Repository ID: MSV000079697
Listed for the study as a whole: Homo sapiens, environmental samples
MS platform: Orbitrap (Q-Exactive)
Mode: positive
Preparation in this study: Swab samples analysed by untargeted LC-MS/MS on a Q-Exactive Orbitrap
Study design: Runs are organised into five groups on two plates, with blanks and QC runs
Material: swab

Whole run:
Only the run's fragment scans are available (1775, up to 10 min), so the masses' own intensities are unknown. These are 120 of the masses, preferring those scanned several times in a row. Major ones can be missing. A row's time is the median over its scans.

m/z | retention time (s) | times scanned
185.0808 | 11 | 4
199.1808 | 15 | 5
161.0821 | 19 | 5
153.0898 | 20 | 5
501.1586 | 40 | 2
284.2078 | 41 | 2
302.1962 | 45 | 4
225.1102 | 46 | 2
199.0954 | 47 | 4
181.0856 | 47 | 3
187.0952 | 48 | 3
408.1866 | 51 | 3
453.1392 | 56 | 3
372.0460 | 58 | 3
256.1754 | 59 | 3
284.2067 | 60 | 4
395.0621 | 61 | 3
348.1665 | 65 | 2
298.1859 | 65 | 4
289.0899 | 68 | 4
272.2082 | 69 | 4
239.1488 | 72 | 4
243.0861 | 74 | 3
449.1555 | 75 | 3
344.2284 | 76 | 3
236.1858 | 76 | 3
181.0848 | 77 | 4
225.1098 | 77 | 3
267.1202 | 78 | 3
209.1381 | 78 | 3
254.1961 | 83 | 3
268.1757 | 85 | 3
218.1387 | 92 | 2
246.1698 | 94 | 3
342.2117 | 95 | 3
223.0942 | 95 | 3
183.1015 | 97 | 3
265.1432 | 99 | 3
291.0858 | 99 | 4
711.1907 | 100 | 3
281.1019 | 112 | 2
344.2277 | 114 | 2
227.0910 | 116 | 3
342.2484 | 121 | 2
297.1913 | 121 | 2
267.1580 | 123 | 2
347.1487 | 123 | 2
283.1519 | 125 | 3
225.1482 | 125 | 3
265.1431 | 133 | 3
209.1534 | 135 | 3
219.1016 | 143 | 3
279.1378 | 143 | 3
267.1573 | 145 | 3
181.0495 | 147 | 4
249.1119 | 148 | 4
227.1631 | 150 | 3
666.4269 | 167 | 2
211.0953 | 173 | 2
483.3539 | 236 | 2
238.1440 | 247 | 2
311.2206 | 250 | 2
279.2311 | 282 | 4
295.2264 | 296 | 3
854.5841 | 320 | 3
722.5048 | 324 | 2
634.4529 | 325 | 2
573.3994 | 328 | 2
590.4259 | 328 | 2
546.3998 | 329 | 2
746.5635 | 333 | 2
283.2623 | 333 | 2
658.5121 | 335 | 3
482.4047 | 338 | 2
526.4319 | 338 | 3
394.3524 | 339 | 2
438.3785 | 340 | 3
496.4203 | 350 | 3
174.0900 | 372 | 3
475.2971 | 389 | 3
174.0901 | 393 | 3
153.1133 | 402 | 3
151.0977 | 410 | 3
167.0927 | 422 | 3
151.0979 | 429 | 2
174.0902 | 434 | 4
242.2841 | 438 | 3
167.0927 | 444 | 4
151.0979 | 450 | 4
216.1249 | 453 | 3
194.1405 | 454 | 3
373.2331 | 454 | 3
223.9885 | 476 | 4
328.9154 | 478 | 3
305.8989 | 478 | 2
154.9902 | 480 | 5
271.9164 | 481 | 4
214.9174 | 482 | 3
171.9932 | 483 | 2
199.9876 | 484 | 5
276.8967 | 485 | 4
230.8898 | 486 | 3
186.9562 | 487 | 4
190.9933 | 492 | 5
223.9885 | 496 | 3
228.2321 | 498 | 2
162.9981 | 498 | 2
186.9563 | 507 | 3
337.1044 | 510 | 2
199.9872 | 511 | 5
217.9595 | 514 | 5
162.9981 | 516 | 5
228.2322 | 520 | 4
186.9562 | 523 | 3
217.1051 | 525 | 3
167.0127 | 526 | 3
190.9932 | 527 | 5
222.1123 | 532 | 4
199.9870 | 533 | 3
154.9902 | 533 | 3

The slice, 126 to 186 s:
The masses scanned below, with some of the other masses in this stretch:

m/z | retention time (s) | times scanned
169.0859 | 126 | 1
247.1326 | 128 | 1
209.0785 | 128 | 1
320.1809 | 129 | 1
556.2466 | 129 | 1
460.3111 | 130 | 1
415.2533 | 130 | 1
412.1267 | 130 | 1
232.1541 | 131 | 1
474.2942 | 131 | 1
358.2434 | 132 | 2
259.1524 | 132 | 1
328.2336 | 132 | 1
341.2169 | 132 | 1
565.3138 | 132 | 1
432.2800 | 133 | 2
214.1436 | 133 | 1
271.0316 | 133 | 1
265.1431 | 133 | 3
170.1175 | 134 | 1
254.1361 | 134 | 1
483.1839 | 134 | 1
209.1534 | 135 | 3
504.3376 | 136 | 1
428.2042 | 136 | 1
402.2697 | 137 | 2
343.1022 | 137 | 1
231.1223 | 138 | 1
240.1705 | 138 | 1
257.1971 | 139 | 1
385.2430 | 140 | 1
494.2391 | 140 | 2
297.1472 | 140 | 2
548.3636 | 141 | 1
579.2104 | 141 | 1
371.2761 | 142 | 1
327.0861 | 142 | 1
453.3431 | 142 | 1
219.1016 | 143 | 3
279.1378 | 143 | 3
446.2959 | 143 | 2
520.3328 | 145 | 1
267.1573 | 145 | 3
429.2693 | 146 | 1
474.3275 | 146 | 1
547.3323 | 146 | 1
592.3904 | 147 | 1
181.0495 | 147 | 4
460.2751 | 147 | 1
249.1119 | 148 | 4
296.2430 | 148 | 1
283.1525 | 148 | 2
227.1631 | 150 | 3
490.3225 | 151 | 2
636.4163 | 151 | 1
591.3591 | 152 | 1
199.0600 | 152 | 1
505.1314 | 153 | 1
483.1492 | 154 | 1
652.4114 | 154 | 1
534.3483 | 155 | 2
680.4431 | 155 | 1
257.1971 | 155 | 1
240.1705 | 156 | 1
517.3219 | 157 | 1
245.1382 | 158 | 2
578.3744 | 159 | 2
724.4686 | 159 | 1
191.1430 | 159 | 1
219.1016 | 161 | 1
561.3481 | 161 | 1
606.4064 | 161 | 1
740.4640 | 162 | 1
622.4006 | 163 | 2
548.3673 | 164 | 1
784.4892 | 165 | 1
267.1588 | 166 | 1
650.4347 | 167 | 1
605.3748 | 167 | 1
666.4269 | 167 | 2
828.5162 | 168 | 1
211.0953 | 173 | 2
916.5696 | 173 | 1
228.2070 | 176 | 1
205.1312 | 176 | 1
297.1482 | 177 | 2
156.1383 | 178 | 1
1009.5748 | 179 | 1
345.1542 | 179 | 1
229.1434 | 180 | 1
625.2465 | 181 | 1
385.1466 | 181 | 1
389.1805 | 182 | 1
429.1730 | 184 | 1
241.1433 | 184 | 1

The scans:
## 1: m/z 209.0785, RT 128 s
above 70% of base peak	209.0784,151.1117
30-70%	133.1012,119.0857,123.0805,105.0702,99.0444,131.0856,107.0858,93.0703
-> Likely formula C9H14O4 ([M+Na]+, ion C9H14NaO4+). This ion alone may not settle the call.
Peak formulas, by exact mass: 93.0703: C7H9+ | 99.0444: C5H7O2+ | 105.0702: C8H9+ | 107.0858: C8H11+ | 123.0805: C8H11O+ (CH3NaO3 lost) | 209.0784: precursor

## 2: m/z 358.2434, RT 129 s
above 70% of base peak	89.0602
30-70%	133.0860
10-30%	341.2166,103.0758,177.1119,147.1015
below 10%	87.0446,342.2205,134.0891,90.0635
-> Likely formula C15H32O8 ([M+NH4]+, ion C15H36NO8+). Class: Organooxygen compounds.
Peak formulas, by exact mass: 87.0446: C4H7O2+ | 89.0602: C4H9O2+ | 103.0758: C5H11O2+ | 147.1015: C7H15O3+ | 177.1119: C8H17O4+ | 341.2166: C15H33O8+ (NH3 lost)

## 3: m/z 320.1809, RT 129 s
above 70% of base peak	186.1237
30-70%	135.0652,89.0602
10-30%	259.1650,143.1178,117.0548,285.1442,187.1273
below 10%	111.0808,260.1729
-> Mass differences fit H2O + NH3 to 285.1442. Tentative formulas, best first: C13H26N3O6+, score 0.87. Top candidate: [M+H]+ of C13H25N3O6. Under C13H26N3O6+: assigned product ions: 285.1442 C13H21N2O5+, 259.1650 C12H23N2O4+, 186.1237 C8H16N3O2+, 143.1178 C7H15N2O+, 135.0652 C5H11O4+, 117.0548 C5H9O3+, 111.0808 C7H11O+, 89.0602 C4H9O2+.

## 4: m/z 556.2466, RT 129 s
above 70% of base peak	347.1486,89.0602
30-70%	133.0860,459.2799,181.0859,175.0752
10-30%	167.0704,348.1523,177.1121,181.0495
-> Small ions: 89.0602 C4H9O2+.

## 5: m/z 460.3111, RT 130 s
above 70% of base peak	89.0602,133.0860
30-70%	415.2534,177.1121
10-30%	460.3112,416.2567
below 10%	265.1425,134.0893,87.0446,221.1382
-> [M+NH4]+ of C20H42O10; best candidate, uncertain: PEG-10EO, CCOCCOCCOCCOCCOCCOCCOCCOCCOCCO. Class: Organooxygen compounds.
Possible structures for C20H42O10 [M+NH4]+ (probability): PEG-10EO, CCOCCOCCOCCOCCOCCOCCOCCOCCOCCO 55% | not listed 45%
Peak formulas, by exact mass: 87.0446: C4H7O2+ | 89.0602: C4H9O2+ | 177.1121: C8H17O4+ | 221.1382: C10H21O5+ | 415.2534: C18H39O10+ (C2H7N lost) | 460.3112: precursor

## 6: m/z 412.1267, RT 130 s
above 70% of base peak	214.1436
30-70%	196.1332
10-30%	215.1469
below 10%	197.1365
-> Tentative formulas, best first: C15H26NO10S+, score 0.44.

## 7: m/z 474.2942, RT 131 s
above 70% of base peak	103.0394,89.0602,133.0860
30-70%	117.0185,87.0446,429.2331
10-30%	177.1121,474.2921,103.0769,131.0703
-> Small ions: 131.0703 C6H11O3+, 103.0394 C4H7O3+, 89.0602 C4H9O2+, 87.0446 C4H7O2+.

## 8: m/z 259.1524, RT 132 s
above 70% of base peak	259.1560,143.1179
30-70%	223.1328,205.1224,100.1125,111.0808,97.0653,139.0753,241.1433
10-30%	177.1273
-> Mass differences fit H2O to 241.1433, 2 H2O to 223.1328, 3 H2O to 205.1224. Small ions: 143.1179 C7H15N2O+, 100.1125 C6H14N+.

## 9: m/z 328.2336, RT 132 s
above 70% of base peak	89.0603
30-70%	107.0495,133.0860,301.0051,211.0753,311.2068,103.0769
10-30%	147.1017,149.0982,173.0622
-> Tentative composition C14H34NO7+. A better scan would help confirm this.
Possible structures for C14H30O7 [M+NH4]+ (probability): OCCCOCCOCCOCCOCCOCCCO 7% | OCCCOCCCOCCOCCOCCOCCO (in silico) 3% | CC(O)COC(C)COCCOCCOCCOCCO (in silico) 3% | not listed 87%
Peak formulas, by exact mass: 89.0603: C4H9O2+ | 107.0495: C7H7O+ | 147.1017: C7H15O3+ | 311.2068: C14H31O7+ (NH3 lost)

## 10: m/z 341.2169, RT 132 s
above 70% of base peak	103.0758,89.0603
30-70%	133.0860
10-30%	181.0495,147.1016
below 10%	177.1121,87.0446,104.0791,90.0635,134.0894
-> Comes out with scan 2, and together they fit one molecule, C15H32O8, as [M+NH4]+ there and [M+H]+ here. [M+H]+ of C15H32O8; best candidate, uncertain: COCCOCCOCCOCCOCCOCCOCCO. Class: Organooxygen compounds.
Possible structures for C15H32O8 [M+H]+ (probability): COCCOCCOCCOCCOCCOCCOCCO 70% | not listed 30%
Peak formulas, by exact mass: 87.0446: C4H7O2+ | 89.0603: C4H9O2+ | 103.0758: C5H11O2+ | 147.1016: C7H15O3+ | 177.1121: C8H17O4+

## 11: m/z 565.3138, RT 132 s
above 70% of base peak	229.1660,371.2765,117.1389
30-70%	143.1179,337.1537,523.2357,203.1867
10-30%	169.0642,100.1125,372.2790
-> Small ions: 143.1179 C7H15N2O+, 117.1389 C6H17N2+, 100.1125 C6H14N+.

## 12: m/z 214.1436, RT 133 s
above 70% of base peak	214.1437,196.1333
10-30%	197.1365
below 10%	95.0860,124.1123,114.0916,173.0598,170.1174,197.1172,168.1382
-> Ion formula C11H20NO3+; adduct and structure open.
Peak formulas, by exact mass: 95.0860: C7H11+ | 114.0916: C6H12NO+ | 124.1123: C8H14N+ (C3H6O3 lost) | 170.1174: C9H16NO2+ (C2H4O lost) | 196.1333: C11H18NO2+ (H2O lost) | 214.1437: precursor

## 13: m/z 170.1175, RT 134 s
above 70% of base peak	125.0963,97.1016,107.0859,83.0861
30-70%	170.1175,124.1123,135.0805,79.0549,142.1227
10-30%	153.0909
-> Ion formula C9H16NO2+; adduct and structure open.
Possible structures for C9H17NO3 [M+H-H2O]+ (probability): 9-amino-9-oxononanoic acid, NC(=O)CCCCCCCC(=O)O 10% | not listed 90%
Peak formulas, by exact mass: 79.0549: C6H7+ (C3H9NO2 lost) | 83.0861: C6H11+ (C3H5NO2 lost) | 97.1016: C7H13+ (C2H3NO2 lost) | 107.0859: C8H11+ (CH5NO2 lost) | 124.1123: C8H14N+ (CH2O2 lost) | 125.0963: C8H13O+ (CH3NO lost) | 135.0805: C9H11O+ (H2O + NH3 lost) | 142.1227: C8H16NO+ (CO lost) | 153.0909: C9H13O2+ (NH3 lost) | 170.1175: precursor

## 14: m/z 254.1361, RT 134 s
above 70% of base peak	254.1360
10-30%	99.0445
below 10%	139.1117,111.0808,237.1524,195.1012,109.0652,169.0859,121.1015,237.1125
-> Ion formula C11H21NNaO4+; adduct and structure open. This ion alone may not settle the call.
Peak formulas, by exact mass: 99.0445: C5H7O2+ | 109.0652: C7H9O+ | 111.0808: C7H11O+ | 121.1015: C9H13+ | 139.1117: C9H15O+ | 169.0859: C9H13O3+ | 195.1012: C11H15O3+ | 254.1360: precursor

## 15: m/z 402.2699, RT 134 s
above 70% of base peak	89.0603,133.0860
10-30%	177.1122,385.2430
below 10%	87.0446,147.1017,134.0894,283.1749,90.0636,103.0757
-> Likely formula C17H36O9 ([M+NH4]+, ion C17H40NO9+). Class: Organooxygen compounds.
Possible structures for C17H36O9 [M+NH4]+ (probability): COCCOCCOCCOCCOCCOCCOCCOCCO 23% | OCCOCCOCCOCCCOCCOCCOCCOCCO (in silico) 6% | OCCOCCOCCCOCCOCCOCCOCCOCCO (in silico) 3% | not listed 68%
Peak formulas, by exact mass: 87.0446: C4H7O2+ | 89.0603: C4H9O2+ | 103.0757: C5H11O2+ | 147.1017: C7H15O3+ | 177.1122: C8H17O4+ | 283.1749: C12H27O7+ | 385.2430: C17H37O9+ (NH3 lost)

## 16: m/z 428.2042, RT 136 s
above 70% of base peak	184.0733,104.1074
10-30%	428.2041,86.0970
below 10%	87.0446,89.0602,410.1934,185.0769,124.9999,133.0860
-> [M+H]+ of LPC 9:1;O2, C17H34NO9P.
Peak formulas, by exact mass: 86.0970: C5H12N+ | 87.0446: C4H7O2+ | 89.0602: C4H9O2+ | 104.1074: C5H14NO+ | 124.9999: C2H6O4P+ | 184.0733: C5H15NO4P+ | 410.1934: C17H33NO8P+ (H2O lost) | 428.2041: precursor

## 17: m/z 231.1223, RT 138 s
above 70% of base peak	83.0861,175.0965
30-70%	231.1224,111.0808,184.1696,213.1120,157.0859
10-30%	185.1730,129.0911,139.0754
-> Likely formula C11H18O5 ([M+H]+, ion C11H19O5+).
Possible structures for C11H18O5 [M+H]+ (probability): 8-(oxiran-2-ylmethoxy)-8-oxooctanoic acid, O=C(O)CCCCCCC(=O)OCC1CO1 23% | not listed 77%
Peak formulas, by exact mass: 83.0861: C6H11+ | 111.0808: C7H11O+ | 129.0911: C7H13O2+ | 139.0754: C8H11O2+ (C3H8O3 lost) | 157.0859: C8H13O3+ (C3H6O2 lost) | 175.0965: C8H15O4+ (C3H4O lost) | 213.1120: C11H17O4+ (H2O lost) | 231.1224: precursor

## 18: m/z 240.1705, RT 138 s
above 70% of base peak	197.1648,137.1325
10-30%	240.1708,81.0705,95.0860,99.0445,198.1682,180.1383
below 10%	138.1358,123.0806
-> Likely formula C12H21N3O2 ([M+H]+, ion C12H22N3O2+).
Possible structures (probability): (5-isocyanato-1,3,3-trimethylcyclohexyl)methylurea, CC1(C)CC(N=C=O)CC(C)(CNC(N)=O)C1 as [M+H]+ 18% | [3-(isocyanatomethyl)-3,5,5-trimethylcyclohexyl]urea, CC1(C)CC(NC(N)=O)CC(C)(CN=C=O)C1 as [M+H]+ 5% | Isophorone diisocyanate, CC1(C)CC(N=C=O)CC(C)(CN=C=O)C1 as [M+NH4]+ 4% | not listed 73%
Peak formulas, by exact mass: 81.0705: C6H9+ | 95.0860: C7H11+ | 99.0445: C5H7O2+ | 123.0806: C8H11O+ | 137.1325: C10H17+ | 180.1383: C11H18NO+ (CH4N2O lost) | 197.1648: C11H21N2O+ (HNCO lost) | 240.1708: precursor

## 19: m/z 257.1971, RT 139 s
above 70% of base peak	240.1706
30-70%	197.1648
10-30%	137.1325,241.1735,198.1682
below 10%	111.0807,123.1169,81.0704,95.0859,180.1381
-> [M+H]+ of C12H24N4O2; best candidate, uncertain: [3-[(carbamoylamino)methyl]-3,5,5-trimethylcyclohexyl]urea, CC1(C)CC(NC(N)=O)CC(C)(CNC(N)=O)C1.
Possible structures for C12H24N4O2 [M+H]+ (probability): [3-[(carbamoylamino)methyl]-3,5,5-trimethylcyclohexyl]urea, CC1(C)CC(NC(N)=O)CC(C)(CNC(N)=O)C1 65% | not listed 35%
Peak formulas, by exact mass: 81.0704: C6H9+ | 95.0859: C7H11+ | 111.0807: C7H11O+ | 123.1169: C9H15+ | 137.1325: C10H17+ | 180.1381: C11H18NO+ (CH7N3O lost) | 197.1648: C11H21N2O+ (CH4N2O lost) | 240.1706: C12H22N3O2+ (NH3 lost)

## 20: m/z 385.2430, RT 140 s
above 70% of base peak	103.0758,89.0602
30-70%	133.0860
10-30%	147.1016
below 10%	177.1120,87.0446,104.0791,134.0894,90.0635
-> Appears at about the same time as scan 15, and the two masses fit one molecule, C17H36O9, as [M+NH4]+ there and [M+H]+ here. So this ion is probably C17H37O9+.
Peak formulas, by exact mass: 87.0446: C4H7O2+ | 89.0602: C4H9O2+ | 103.0758: C5H11O2+ | 147.1016: C7H15O3+ | 177.1120: C8H17O4+

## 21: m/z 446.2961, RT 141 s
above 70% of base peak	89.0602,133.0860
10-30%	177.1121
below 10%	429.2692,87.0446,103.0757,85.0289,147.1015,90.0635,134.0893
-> Likely formula C19H40O10 ([M+NH4]+, ion C19H44NO10+). Class: Organooxygen compounds.
Possible structures for C19H40O10 [M+NH4]+ (probability): CC(O)COCCOCCOCCOCCOCCOCCOCCOCCO 27% | CC(CO)OCCOCCOCCOCCOCCOCCOCCOCCO (in silico) 9% | nonaethylene glycol monomethyl ether, COCCOCCOCCOCCOCCOCCOCCOCCOCCO 7% | OCCCOCCOCCOCCOCCOCCOCCOCCOCCO (in silico) 4% | not listed 53%
Peak formulas, by exact mass: 85.0289: C4H5O2+ | 87.0446: C4H7O2+ | 89.0602: C4H9O2+ | 103.0757: C5H11O2+ | 147.1015: C7H15O3+ | 177.1121: C8H17O4+ | 429.2692: C19H41O10+ (NH3 lost)

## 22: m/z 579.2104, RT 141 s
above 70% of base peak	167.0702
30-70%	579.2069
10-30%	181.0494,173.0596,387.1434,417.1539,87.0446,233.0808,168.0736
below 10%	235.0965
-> Ion formula C28H35O13+; adduct and structure open. Class: Lignan glycosides.
Possible structures for C28H36O14 [M+H-H2O]+ (probability): COc1cc(C2OCC3(OC4OC(CO)C(O)C(O)C4O)C(c4cc(OC)c(O)c(OC)c4)OCC23)cc(OC)c1O 15% | not listed 85%
Peak formulas, by exact mass: 87.0446: C4H7O2+ | 167.0702: C9H11O3+ | 173.0596: C11H9O2+ | 181.0494: C9H9O4+ | 233.0808: C13H13O4+ | 235.0965: C13H15O4+ | 387.1434: C21H23O7+ | 417.1539: C22H25O8+ | 579.2069: precursor

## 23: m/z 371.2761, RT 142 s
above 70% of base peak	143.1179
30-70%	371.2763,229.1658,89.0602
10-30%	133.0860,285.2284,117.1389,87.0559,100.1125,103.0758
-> Small ions: 143.1179 C7H15N2O+, 117.1389 C6H17N2+, 103.0758 C5H11O2+, 100.1125 C6H14N+, 89.0602 C4H9O2+, 87.0559 C3H7N2O+.

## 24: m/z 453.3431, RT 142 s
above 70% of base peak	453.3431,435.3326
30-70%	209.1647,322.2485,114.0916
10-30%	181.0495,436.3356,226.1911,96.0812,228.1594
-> Ion formula C24H45N4O4+; adduct and structure open.
Peak formulas, by exact mass: 96.0812: C6H10N+ | 114.0916: C6H12NO+ | 181.0495: C9H9O4+ | 209.1647: C12H21N2O+ | 226.1911: C12H24N3O+ | 228.1594: C12H22NO3+ | 322.2485: C18H32N3O2+ | 435.3326: C24H43N4O3+ (H2O lost) | 453.3431: precursor

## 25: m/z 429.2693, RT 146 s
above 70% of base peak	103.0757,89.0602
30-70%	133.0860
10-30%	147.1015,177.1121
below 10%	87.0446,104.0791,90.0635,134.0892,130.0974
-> Appears at about the same time as scan 21, and together they fit one molecule, C19H40O10, as [M+NH4]+ there and [M+H]+ here. [M+H]+ of C19H40O10, probably nonaethylene glycol monomethyl ether, COCCOCCOCCOCCOCCOCCOCCOCCOCCO. Class: Organooxygen compounds.
Possible structures for C19H40O10 [M+H]+ (probability): nonaethylene glycol monomethyl ether, COCCOCCOCCOCCOCCOCCOCCOCCOCCO 76% | not listed 24%
Peak formulas, by exact mass: 87.0446: C4H7O2+ | 89.0602: C4H9O2+ | 103.0757: C5H11O2+ (piece *CCOCCOC) | 147.1015: C7H15O3+ (piece *CCOCCOCCOC) | 177.1121: C8H17O4+

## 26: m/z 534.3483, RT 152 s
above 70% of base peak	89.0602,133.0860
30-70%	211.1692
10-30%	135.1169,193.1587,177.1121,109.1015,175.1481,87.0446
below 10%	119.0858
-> Likely formula C23H48O12 ([M+NH4]+, ion C23H52NO12+). Class: Organooxygen compounds.
Possible structures for C23H48O12 [M+NH4]+ (probability): COCCOCCOCCOCCOCCOCCOCCOCCOCCOCCOCCO 13% | CC(O)COCCOCCOCCOCCOCCOCCOCCOCCOCCOCCO 4% | not listed 83%
Peak formulas, by exact mass: 87.0446: C4H7O2+ | 89.0602: C4H9O2+ | 109.1015: C8H13+ | 119.0858: C9H11+ | 135.1169: C10H15+ | 175.1481: C13H19+ | 177.1121: C8H17O4+ | 193.1587: C13H21O+ | 211.1692: C13H23O2+

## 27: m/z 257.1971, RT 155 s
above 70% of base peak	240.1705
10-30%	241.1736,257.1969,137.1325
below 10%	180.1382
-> [M+H]+ of C12H24N4O2; best candidate, uncertain: [3-[(carbamoylamino)methyl]-3,5,5-trimethylcyclohexyl]urea, CC1(C)CC(NC(N)=O)CC(C)(CNC(N)=O)C1.
Possible structures for C12H24N4O2 [M+H]+ (probability): [3-[(carbamoylamino)methyl]-3,5,5-trimethylcyclohexyl]urea, CC1(C)CC(NC(N)=O)CC(C)(CNC(N)=O)C1 68% | not listed 32%
Peak formulas, by exact mass: 137.1325: C10H17+ | 240.1705: C12H22N3O2+ (NH3 lost) | 257.1969: precursor

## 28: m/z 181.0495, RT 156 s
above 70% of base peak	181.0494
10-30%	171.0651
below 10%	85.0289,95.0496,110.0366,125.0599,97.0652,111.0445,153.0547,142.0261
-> [M+H-H2O]+ of C9H10O5; best candidate, uncertain: Syringic acid, COc1cc(C(=O)O)cc(OC)c1O.
Possible structures for C9H10O5 [M+H-H2O]+ (probability): Syringic acid, COc1cc(C(=O)O)cc(OC)c1O 57% | 3-Hydroxy-4,5-dimethoxybenzoic acid, COc1cc(C(=O)O)cc(O)c1OC 4% | not listed 39%
Peak formulas, by exact mass: 85.0289: C4H5O2+ (C5H4O2 lost) | 95.0496: C6H7O+ (C3H2O3 lost) | 97.0652: C6H9O+ (C3O3 lost) | 110.0366: C6H6O2+• | 111.0445: C6H7O2+ (C3H2O2 lost) | 125.0599: C7H9O2+ (C2O2 lost) | 142.0261: C6H6O4+• | 153.0547: C8H9O3+ (CO lost) | 181.0494: precursor

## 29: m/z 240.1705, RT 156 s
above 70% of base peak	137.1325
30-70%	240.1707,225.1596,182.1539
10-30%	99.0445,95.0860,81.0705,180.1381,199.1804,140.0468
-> Elutes with scan 27, and the two masses fit one molecule, C12H24N4O2, as [M+H]+ there and [M+H-NH3]+ here. That would make the ion C12H22N3O2+.
Peak formulas, by exact mass: 81.0705: C6H9+ | 95.0860: C7H11+ | 99.0445: C5H7O2+ | 137.1325: C10H17+ | 180.1381: C11H18NO+ (CH4N2O lost) | 182.1539: C11H20NO+ (CH2N2O lost) | 240.1707: precursor

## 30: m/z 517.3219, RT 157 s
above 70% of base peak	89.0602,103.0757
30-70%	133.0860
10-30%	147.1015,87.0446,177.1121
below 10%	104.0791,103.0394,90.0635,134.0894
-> Appears at about the same time as scan 26, and together they fit one molecule, C23H48O12, as [M+NH4]+ there and [M+H]+ here. [M+H]+ of C23H48O12; best candidate, uncertain: COCCOCCOCCOCCOCCOCCOCCOCCOCCOCCOCCO. Class: Organooxygen compounds.
Possible structures for C23H48O12 [M+H]+ (probability): COCCOCCOCCOCCOCCOCCOCCOCCOCCOCCOCCO 70% | not listed 30%
Peak formulas, by exact mass: 87.0446: C4H7O2+ | 89.0602: C4H9O2+ | 103.0394: C4H7O3+ | 103.0757: C5H11O2+ | 147.1015: C7H15O3+ | 177.1121: C8H17O4+

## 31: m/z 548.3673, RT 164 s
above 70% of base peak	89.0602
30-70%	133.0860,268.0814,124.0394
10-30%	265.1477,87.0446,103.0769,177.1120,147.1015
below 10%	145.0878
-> Small ions: 124.0394 C6H6NO2+, 89.0602 C4H9O2+, 87.0446 C4H7O2+.

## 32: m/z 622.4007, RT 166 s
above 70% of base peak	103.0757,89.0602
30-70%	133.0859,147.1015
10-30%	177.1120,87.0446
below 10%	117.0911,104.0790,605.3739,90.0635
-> [M+NH4]+ of C27H56O14; best candidate, uncertain: COCCOCCOCCOCCOCCOCCOCCOCCOCCOCCOCCOCCOCCO. Class: Organooxygen compounds.
Possible structures for C27H56O14 [M+NH4]+ (probability): COCCOCCOCCOCCOCCOCCOCCOCCOCCOCCOCCOCCOCCO 65% | not listed 35%
Peak formulas, by exact mass: 87.0446: C4H7O2+ | 89.0602: C4H9O2+ | 103.0757: C5H11O2+ | 117.0911: C6H13O2+ | 147.1015: C7H15O3+ | 177.1120: C8H17O4+ | 605.3739: C27H57O14+ (NH3 lost)

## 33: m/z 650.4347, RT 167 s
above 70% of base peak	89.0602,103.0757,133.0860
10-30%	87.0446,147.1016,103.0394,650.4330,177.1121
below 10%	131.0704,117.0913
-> Likely formula C29H60O14 ([M+NH4]+, ion C29H64NO14+). Class: Organooxygen compounds.
Peak formulas, by exact mass: 87.0446: C4H7O2+ | 89.0602: C4H9O2+ | 103.0394: C4H7O3+ | 103.0757: C5H11O2+ | 117.0913: C6H13O2+ | 131.0704: C6H11O3+ | 147.1016: C7H15O3+ | 177.1121: C8H17O4+ | 650.4330: precursor

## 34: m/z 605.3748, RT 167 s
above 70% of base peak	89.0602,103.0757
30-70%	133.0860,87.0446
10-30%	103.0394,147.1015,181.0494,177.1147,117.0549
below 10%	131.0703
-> Elutes with scan 32, and together they fit one molecule, C27H56O14, as [M+NH4]+ there and [M+H]+ here. [M+H]+ of C27H56O14; best candidate, uncertain: COCCOCCOCCOCCOCCOCCOCCOCCOCCOCCOCCOCCOCCO. Class: Organooxygen compounds.
Possible structures for C27H56O14 [M+H]+ (probability): COCCOCCOCCOCCOCCOCCOCCOCCOCCOCCOCCOCCOCCO 59% | not listed 41%
Peak formulas, by exact mass: 87.0446: C4H7O2+ | 89.0602: C4H9O2+ | 103.0394: C4H7O3+ | 103.0757: C5H11O2+ | 117.0549: C5H9O3+ | 131.0703: C6H11O3+ | 147.1015: C7H15O3+ | 181.0494: C9H9O4+

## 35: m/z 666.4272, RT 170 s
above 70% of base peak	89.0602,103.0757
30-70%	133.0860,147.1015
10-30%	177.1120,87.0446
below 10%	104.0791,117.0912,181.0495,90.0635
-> [M+NH4]+ of C29H60O15, probably COCCOCCOCCOCCOCCOCCOCCOCCOCCOCCOCCOCCOCCOCCO. Class: Organooxygen compounds.
Possible structures for C29H60O15 [M+NH4]+ (probability): COCCOCCOCCOCCOCCOCCOCCOCCOCCOCCOCCOCCOCCOCCO 72% | not listed 28%
Peak formulas, by exact mass: 87.0446: C4H7O2+ | 89.0602: C4H9O2+ | 103.0757: C5H11O2+ (piece *CCOCCOC) | 117.0912: C6H13O2+ | 147.1015: C7H15O3+ (piece *CCOCCOCCOC) | 177.1120: C8H17O4+ | 181.0495: C9H9O4+

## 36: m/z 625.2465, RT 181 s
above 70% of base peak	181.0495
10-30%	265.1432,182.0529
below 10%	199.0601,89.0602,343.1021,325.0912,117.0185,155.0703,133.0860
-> Tentatively COc1cc(C(=O)OCC2OC(OC3CC4(C)COC(C)(C3)C4(O)C=CC(C)=CC(=O)O)C(O)C(O)C2O)cc(OC)c1O or a related isomer (C30H40O14, [M+H]+). Class: Tannins.
Peak formulas, by exact mass: 89.0602: C4H9O2+ | 117.0185: C4H5O4+ | 181.0495: C9H9O4+ | 199.0601: C9H11O5+ | 265.1432: C15H21O4+ | 325.0912: C15H17O8+ | 343.1021: C15H19O9+

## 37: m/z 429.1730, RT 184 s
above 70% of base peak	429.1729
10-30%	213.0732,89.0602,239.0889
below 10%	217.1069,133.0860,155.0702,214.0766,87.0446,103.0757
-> Likely formula C18H30O10 ([M+Na]+, ion C18H30NaO10+).
Peak formulas, by exact mass: 87.0446: C4H7O2+ | 89.0602: C4H9O2+ | 103.0757: C5H11O2+ | 155.0702: C8H11O3+ | 213.0732: C8H14NaO5+ | 217.1069: C10H17O5+ | 239.0889: C10H16NaO5+ | 429.1729: precursor

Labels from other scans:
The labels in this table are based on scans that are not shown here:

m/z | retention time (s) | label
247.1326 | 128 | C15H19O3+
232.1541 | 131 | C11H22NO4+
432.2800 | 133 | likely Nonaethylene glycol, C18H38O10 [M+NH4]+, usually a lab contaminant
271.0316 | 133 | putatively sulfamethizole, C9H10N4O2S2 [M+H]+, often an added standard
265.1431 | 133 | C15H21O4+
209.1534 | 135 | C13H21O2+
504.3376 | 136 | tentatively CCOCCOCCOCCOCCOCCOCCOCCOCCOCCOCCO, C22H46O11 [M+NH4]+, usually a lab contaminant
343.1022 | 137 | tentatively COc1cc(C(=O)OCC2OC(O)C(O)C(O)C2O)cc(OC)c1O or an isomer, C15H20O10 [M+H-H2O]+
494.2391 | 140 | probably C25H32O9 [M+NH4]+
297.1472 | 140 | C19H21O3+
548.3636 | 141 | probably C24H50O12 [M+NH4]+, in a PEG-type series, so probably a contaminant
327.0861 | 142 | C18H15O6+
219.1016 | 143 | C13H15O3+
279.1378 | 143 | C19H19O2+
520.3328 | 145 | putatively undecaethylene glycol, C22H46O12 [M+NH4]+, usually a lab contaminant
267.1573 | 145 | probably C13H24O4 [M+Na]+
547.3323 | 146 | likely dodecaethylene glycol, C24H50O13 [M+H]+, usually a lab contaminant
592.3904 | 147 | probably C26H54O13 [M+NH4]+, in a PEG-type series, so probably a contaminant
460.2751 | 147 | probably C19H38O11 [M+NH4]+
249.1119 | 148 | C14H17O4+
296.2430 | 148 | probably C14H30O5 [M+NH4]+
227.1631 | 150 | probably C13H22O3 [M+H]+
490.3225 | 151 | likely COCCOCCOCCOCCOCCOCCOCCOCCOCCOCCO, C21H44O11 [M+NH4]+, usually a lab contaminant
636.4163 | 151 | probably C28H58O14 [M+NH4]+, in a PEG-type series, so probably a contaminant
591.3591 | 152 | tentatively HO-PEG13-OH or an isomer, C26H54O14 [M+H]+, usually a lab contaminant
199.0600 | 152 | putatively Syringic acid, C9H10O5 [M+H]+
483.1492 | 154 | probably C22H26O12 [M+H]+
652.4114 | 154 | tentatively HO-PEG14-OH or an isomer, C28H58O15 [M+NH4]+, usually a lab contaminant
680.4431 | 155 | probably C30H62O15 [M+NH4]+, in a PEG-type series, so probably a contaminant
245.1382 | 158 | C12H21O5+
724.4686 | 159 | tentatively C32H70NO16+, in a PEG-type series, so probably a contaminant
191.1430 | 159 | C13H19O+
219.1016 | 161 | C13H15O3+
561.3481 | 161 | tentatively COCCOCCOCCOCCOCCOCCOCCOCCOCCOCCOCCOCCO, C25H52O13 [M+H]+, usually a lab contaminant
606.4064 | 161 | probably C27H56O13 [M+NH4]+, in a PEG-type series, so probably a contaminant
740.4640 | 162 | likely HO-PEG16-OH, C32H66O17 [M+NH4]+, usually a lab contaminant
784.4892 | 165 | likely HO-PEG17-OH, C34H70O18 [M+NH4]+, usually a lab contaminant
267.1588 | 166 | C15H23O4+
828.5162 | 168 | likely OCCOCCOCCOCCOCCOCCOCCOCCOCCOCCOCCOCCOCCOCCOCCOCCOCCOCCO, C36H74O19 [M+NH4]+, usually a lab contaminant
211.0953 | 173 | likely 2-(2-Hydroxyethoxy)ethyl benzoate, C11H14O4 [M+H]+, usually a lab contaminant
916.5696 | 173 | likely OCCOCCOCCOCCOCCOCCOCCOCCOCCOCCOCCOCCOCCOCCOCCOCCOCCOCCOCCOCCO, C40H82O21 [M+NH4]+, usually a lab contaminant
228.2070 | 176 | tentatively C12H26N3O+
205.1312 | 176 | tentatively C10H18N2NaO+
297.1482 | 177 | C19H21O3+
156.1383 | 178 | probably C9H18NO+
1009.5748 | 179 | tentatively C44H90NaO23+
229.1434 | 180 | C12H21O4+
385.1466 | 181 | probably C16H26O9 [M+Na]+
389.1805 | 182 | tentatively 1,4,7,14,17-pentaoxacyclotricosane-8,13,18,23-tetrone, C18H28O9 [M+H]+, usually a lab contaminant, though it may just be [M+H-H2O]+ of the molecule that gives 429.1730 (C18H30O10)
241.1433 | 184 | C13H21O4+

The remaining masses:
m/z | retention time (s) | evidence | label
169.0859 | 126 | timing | probably [M+H-H2O]+ of the molecule that gives 209.0785 (C9H14O4)
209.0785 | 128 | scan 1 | probably C9H14O4 [M+Na]+
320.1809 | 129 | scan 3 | unlabelled
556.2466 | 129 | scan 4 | unlabelled
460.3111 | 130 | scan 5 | tentatively PEG-10EO, C20H42O10 [M+NH4]+, usually a lab contaminant
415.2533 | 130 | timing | probably [M+H]+ of the molecule that gives 432.2800 (likely Nonaethylene glycol), usually a lab contaminant
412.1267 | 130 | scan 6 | unlabelled
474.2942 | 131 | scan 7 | unlabelled
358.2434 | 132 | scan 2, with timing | probably [M+NH4]+ of the molecule that gives 341.2169 (tentatively COCCOCCOCCOCCOCCOCCOCCO), usually a lab contaminant
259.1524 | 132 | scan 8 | unlabelled
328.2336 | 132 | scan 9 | tentatively C14H34NO7+
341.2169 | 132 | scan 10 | tentatively COCCOCCOCCOCCOCCOCCOCCO, C15H32O8 [M+H]+, usually a lab contaminant
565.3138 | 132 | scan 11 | unlabelled
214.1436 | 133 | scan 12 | C11H20NO3+
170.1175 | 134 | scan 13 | C9H16NO2+
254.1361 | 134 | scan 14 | probably C11H21NNaO4+
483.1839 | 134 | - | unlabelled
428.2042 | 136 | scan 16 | LPC 9:1;O2, C17H34NO9P [M+H]+
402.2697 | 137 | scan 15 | probably C17H36O9 [M+NH4]+, in a PEG-type series, so probably a contaminant
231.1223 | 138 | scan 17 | probably C11H18O5 [M+H]+
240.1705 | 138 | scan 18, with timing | probably [M+H-NH3]+ of the molecule that gives 257.1971 (C12H24N4O2)
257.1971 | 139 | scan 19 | tentatively [3-[(carbamoylamino)methyl]-3,5,5-trimethylcyclohexyl]urea, C12H24N4O2 [M+H]+
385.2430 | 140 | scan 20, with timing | probably [M+H]+ of the molecule that gives 402.2697 (C17H36O9), in a PEG-type series, so probably a contaminant
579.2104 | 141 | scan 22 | C28H35O13+
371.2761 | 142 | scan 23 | unlabelled
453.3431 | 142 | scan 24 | C24H45N4O4+
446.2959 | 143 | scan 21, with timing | probably [M+NH4]+ of the molecule that gives 429.2693 (likely nonaethylene glycol monomethyl ether), usually a lab contaminant
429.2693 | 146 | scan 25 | likely nonaethylene glycol monomethyl ether, C19H40O10 [M+H]+, usually a lab contaminant
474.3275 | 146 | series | probably a PEG-type polymer or detergent, in a series 44.026 Da apart in neutral mass
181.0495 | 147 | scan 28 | tentatively Syringic acid, C9H10O5 [M+H-H2O]+
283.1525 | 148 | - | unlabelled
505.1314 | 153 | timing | probably [M+Na]+ of the molecule that gives 483.1492 (C22H26O12)
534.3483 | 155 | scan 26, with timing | probably [M+NH4]+ of the molecule that gives 517.3219 (tentatively COCCOCCOCCOCCOCCOCCOCCOCCOCCOCCOCCO), usually a lab contaminant
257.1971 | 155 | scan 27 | tentatively [3-[(carbamoylamino)methyl]-3,5,5-trimethylcyclohexyl]urea, C12H24N4O2 [M+H]+
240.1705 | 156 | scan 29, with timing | probably [M+H-NH3]+ of the molecule that gives 257.1971 (C12H24N4O2)
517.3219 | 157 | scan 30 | tentatively COCCOCCOCCOCCOCCOCCOCCOCCOCCOCCOCCO, C23H48O12 [M+H]+, usually a lab contaminant
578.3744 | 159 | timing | probably [M+NH4]+ of the molecule that gives 561.3481 (tentatively COCCOCCOCCOCCOCCOCCOCCOCCOCCOCCOCCOCCO), usually a lab contaminant
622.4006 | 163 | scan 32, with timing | probably [M+NH4]+ of the molecule that gives 605.3748 (tentatively COCCOCCOCCOCCOCCOCCOCCOCCOCCOCCOCCOCCOCCO), usually a lab contaminant
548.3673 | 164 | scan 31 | unlabelled
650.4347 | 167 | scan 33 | probably C29H60O14 [M+NH4]+, in a PEG-type series, so probably a contaminant
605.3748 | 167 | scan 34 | tentatively COCCOCCOCCOCCOCCOCCOCCOCCOCCOCCOCCOCCOCCO, C27H56O14 [M+H]+, usually a lab contaminant
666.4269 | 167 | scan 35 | likely COCCOCCOCCOCCOCCOCCOCCOCCOCCOCCOCCOCCOCCOCCO, C29H60O15 [M+NH4]+, usually a lab contaminant
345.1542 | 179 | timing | probably [M+H-H2O]+ of the molecule that gives 385.1466 (C16H26O9)
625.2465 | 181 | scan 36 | tentatively COc1cc(C(=O)OCC2OC(OC3CC4(C)COC(C)(C3)C4(O)C=CC(C)=CC(=O)O)C(O)C(O)C2O)cc(OC)c1O or an isomer, C30H40O14 [M+H]+
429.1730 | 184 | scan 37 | probably C18H30O10 [M+Na]+

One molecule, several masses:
- At 128 s, 2 masses probably come from one molecule, C9H14O4: 209.0785 [M+Na]+ and 169.0859 [M+H-H2O]+.
- At 132 s, 2 masses probably come from one molecule, tentatively COCCOCCOCCOCCOCCOCCOCCO (C15H32O8), usually a lab contaminant: 341.2169 [M+H]+ and 358.2434 [M+NH4]+.
- At 133 s, 2 masses probably come from one molecule, likely Nonaethylene glycol (C18H38O10), usually a lab contaminant: 432.2800 [M+NH4]+ and 415.2533 [M+H]+.
- At 137 s, 2 masses probably come from one molecule, C17H36O9, in a PEG-type series, so probably a contaminant: 402.2697 [M+NH4]+ and 385.2430 [M+H]+.
- At 139 s, 2 masses probably come from one molecule, tentatively [3-[(carbamoylamino)methyl]-3,5,5-trimethylcyclohexyl]urea (C12H24N4O2): 257.1971 [M+H]+ and 240.1705 [M+H-NH3]+.
- At 146 s, 2 masses probably come from one molecule, likely nonaethylene glycol monomethyl ether (C19H40O10), usually a lab contaminant: 429.2693 [M+H]+ and 446.2959 [M+NH4]+.
- At 154 s, 2 masses probably come from one molecule, C22H26O12: 483.1492 [M+H]+ and 505.1314 [M+Na]+.
- At 155 s, 2 masses probably come from one molecule, tentatively [3-[(carbamoylamino)methyl]-3,5,5-trimethylcyclohexyl]urea (C12H24N4O2): 257.1971 [M+H]+ and 240.1705 [M+H-NH3]+.
- At 157 s, 2 masses probably come from one molecule, tentatively COCCOCCOCCOCCOCCOCCOCCOCCOCCOCCOCCO (C23H48O12), usually a lab contaminant: 517.3219 [M+H]+ and 534.3483 [M+NH4]+.
- At 161 s, 2 masses probably come from one molecule, tentatively COCCOCCOCCOCCOCCOCCOCCOCCOCCOCCOCCOCCO (C25H52O13), usually a lab contaminant: 561.3481 [M+H]+ and 578.3744 [M+NH4]+.
- At 167 s, 2 masses probably come from one molecule, tentatively COCCOCCOCCOCCOCCOCCOCCOCCOCCOCCOCCOCCOCCO (C27H56O14), usually a lab contaminant: 605.3748 [M+H]+ and 622.4006 [M+NH4]+.
- At 181 s, 2 masses probably come from one molecule, C16H26O9: 385.1466 [M+Na]+ and 345.1542 [M+H-H2O]+.